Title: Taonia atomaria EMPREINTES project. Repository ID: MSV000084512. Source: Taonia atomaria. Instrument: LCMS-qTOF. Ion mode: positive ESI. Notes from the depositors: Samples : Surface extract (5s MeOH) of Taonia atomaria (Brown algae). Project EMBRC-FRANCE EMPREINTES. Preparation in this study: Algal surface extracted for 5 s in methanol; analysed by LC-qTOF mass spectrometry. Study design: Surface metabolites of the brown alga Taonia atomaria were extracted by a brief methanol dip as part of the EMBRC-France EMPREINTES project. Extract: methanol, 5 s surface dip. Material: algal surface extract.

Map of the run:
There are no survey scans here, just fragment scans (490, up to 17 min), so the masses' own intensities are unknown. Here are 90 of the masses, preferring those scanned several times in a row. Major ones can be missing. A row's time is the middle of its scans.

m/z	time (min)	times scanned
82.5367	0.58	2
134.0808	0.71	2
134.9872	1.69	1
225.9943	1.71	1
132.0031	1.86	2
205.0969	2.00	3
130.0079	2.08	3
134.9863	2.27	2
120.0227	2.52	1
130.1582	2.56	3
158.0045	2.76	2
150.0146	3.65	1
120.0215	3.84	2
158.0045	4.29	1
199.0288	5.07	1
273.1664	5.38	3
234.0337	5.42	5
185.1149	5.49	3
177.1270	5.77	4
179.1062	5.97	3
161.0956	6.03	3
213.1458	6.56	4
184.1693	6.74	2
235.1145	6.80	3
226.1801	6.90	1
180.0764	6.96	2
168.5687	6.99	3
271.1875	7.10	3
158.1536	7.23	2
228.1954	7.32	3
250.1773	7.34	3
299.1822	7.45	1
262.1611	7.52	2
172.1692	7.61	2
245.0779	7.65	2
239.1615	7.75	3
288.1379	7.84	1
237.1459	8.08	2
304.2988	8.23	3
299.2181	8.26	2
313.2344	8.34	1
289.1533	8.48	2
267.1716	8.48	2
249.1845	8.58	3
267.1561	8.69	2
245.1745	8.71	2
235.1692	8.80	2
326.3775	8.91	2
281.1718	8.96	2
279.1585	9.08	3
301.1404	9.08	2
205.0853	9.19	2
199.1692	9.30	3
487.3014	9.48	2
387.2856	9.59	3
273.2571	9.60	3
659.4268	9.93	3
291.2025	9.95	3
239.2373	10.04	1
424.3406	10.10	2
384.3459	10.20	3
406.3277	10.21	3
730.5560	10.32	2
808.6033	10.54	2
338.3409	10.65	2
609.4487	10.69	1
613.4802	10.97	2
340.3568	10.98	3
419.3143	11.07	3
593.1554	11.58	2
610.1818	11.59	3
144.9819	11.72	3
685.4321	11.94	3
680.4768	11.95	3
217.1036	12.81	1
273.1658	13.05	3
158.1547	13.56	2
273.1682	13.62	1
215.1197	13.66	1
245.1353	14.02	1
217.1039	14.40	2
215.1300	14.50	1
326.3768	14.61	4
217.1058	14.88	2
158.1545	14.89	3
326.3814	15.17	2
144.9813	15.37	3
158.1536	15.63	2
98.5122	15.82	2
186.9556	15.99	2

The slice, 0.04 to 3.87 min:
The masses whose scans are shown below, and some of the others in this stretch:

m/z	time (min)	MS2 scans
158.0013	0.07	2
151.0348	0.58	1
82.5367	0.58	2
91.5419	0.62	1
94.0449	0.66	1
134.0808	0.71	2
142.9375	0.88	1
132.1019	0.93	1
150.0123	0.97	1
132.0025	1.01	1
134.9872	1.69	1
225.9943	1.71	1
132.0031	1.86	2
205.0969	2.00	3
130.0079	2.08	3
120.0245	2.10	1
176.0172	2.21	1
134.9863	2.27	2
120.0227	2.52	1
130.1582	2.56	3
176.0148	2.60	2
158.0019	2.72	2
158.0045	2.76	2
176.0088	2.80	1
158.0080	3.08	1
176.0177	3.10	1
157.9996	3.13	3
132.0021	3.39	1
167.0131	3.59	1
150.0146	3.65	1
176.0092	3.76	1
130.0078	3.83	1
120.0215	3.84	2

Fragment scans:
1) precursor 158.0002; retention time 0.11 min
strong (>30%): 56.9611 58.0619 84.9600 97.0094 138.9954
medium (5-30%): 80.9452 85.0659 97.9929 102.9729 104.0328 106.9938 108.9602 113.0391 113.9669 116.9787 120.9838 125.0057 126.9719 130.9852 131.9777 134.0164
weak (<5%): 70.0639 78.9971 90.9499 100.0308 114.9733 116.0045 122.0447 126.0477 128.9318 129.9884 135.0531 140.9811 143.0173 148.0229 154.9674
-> Likely calcium adduct ion: CaC4H5N3Na+. Confidence 0.60.

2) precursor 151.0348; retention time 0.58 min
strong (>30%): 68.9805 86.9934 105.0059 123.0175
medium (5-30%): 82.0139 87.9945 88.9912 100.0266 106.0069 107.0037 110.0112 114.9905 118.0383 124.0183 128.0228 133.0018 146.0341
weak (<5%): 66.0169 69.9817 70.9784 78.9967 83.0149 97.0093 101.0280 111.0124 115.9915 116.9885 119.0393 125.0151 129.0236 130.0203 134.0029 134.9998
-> Likely magnesium adduct ion: MgC5H7N2O2+. This scan alone may not settle the call. Confidence 0.71.

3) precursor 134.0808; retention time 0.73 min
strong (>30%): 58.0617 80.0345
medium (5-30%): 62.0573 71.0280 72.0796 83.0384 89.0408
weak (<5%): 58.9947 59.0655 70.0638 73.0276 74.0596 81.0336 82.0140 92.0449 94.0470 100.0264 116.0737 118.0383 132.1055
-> Tentative composition C5H12NO3+. The call may need more than this one scan. Much of the strong signal is not assigned to this ion.

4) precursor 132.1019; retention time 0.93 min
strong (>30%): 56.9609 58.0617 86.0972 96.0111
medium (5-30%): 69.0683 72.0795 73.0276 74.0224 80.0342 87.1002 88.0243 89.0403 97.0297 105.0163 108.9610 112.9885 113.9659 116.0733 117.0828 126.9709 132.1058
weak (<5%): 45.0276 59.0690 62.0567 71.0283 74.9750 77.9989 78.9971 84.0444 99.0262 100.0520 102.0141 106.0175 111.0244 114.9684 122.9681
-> C6H14NO2+; most likely C6H13NO2 as [M+H]+. No structure assigned. Much of the strong signal is not assigned to this ion.

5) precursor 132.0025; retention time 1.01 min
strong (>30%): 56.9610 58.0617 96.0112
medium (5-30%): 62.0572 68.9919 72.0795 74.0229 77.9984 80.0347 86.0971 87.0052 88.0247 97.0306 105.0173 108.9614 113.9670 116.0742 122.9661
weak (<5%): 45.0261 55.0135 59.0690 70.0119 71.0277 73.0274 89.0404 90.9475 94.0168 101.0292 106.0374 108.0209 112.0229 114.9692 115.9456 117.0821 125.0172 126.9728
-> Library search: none. No confident formula.

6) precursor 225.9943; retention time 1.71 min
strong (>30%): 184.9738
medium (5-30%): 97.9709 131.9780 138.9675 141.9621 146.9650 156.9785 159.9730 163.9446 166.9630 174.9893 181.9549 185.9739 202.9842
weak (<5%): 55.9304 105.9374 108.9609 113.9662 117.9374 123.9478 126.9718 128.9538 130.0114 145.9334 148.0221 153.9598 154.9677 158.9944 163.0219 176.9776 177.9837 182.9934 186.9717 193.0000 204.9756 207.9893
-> Likely inorganic or metal-containing ion. Confidence 0.80.

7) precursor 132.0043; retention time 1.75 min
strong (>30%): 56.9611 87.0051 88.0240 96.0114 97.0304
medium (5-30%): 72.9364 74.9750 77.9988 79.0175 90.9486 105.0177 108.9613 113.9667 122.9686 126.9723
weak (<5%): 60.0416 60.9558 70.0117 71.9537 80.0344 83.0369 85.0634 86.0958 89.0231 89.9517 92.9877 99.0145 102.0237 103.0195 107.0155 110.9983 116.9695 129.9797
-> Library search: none. No confident formula. Fragments with one fitting formula: 79.0175 C5H3O+.

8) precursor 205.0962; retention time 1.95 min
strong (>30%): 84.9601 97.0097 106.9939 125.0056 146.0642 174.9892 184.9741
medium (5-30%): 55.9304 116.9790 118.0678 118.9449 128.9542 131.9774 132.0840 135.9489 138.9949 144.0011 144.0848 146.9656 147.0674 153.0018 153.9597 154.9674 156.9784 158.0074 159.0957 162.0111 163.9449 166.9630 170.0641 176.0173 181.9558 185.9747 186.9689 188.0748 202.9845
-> Composition C11H13N2O2+; not identified further. This scan alone may not settle the call. Much of the strong signal is not assigned to this ion.

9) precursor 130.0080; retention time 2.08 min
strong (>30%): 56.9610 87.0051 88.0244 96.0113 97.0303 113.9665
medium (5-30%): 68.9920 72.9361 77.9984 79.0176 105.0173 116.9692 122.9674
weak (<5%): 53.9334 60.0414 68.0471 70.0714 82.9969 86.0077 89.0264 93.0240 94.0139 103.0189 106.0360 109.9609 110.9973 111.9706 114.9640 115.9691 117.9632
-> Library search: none. No confident formula.

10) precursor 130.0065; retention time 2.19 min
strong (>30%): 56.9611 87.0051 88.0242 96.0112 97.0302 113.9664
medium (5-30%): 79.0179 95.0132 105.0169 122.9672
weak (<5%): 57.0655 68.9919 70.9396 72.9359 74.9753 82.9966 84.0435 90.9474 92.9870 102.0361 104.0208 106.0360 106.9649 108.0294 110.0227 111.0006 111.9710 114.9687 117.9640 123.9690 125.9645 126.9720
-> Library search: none. No confident formula. Fragments with one fitting formula: 79.0179 C5H3O+.

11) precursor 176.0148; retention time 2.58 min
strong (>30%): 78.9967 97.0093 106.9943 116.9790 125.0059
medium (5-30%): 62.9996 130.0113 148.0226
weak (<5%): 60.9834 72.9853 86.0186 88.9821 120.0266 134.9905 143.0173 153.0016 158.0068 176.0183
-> Likely calcium adduct ion: CaC8H8O2+. Confidence 0.65.

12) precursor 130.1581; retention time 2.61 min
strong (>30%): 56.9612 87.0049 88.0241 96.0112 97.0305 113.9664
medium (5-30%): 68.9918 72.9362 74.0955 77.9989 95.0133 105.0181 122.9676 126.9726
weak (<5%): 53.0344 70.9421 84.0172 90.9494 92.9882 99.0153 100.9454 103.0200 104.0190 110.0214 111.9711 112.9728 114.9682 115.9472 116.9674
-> Tentative composition C8H20N+. The call may need more than this one scan. Much of the strong signal is not assigned to this ion.

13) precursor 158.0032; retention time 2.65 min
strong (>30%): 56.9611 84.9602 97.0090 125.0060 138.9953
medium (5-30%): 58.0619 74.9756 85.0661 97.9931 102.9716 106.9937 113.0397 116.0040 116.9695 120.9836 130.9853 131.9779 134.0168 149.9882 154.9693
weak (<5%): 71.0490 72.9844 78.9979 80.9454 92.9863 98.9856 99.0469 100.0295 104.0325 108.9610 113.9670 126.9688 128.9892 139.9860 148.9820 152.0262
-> Likely calcium adduct ion: CaC8H6O+. Confidence 0.54.

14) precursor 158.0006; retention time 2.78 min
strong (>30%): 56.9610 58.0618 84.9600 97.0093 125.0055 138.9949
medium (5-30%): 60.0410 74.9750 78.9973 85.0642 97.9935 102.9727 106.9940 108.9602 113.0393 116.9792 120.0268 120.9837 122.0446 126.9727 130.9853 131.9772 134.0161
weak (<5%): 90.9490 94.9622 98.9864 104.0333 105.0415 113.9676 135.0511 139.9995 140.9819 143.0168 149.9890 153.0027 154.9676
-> Likely calcium adduct ion: CaC6H7ONa+. This scan alone may not settle the call. Confidence 0.84.

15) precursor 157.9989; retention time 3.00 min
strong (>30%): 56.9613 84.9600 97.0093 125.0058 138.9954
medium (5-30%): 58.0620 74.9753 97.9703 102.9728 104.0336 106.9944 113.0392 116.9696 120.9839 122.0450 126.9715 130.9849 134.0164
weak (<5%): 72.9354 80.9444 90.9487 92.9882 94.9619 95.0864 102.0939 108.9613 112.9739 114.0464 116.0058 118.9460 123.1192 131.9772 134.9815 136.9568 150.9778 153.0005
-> Likely calcium adduct ion: CaC4H5N3Na+. Confidence 0.60.

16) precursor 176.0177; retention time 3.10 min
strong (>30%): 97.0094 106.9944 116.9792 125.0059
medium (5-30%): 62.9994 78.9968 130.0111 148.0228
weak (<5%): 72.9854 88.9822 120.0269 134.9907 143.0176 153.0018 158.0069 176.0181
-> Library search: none. Ranked ion formulas (unconfirmed): C6H10NOS2+, score 0.12.

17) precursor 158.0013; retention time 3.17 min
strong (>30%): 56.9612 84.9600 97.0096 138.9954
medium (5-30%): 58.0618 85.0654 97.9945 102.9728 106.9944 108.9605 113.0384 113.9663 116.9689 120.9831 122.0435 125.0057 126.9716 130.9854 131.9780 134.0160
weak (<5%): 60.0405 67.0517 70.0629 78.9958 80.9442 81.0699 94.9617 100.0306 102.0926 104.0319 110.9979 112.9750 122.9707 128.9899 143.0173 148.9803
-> Likely calcium adduct ion: CaC6H7ONa+. This scan alone may not settle the call. Confidence 0.79.

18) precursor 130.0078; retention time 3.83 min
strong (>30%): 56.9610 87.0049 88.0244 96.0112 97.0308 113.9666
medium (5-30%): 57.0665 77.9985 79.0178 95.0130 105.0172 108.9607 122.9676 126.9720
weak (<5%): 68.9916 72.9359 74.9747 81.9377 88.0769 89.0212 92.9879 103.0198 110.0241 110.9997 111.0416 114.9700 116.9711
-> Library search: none. No confident formula.

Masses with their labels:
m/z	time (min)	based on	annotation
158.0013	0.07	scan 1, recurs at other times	probably a calcium adduct ion (perhaps background, or a peak's tail)
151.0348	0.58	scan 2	probably a magnesium adduct ion
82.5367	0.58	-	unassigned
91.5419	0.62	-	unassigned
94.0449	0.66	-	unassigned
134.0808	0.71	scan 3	tentatively C5H12NO3+ (the spectrum may be mixed)
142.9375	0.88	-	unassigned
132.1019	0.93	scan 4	probably C6H13NO2 [M+H]+ (the spectrum may be mixed)
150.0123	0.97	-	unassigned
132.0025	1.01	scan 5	unassigned
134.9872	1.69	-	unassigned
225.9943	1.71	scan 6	probably an inorganic or metal-containing ion
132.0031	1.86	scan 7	unassigned
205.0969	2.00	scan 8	probably C11H13N2O2+ (the spectrum may be mixed)
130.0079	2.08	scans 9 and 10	unassigned
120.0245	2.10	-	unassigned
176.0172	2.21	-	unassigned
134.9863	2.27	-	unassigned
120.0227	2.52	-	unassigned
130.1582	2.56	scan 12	tentatively C8H20N+ (the spectrum may be mixed)
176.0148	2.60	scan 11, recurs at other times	probably a calcium adduct ion (perhaps background, or a peak's tail)
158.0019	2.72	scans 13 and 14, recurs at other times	probably a calcium adduct ion (perhaps background, or a peak's tail)
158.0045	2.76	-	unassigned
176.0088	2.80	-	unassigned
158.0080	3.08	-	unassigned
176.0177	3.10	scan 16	unassigned
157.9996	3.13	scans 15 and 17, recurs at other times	probably a calcium adduct ion (perhaps background, or a peak's tail)
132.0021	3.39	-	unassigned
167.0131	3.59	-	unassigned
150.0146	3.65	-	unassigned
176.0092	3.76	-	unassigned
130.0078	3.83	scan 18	unassigned
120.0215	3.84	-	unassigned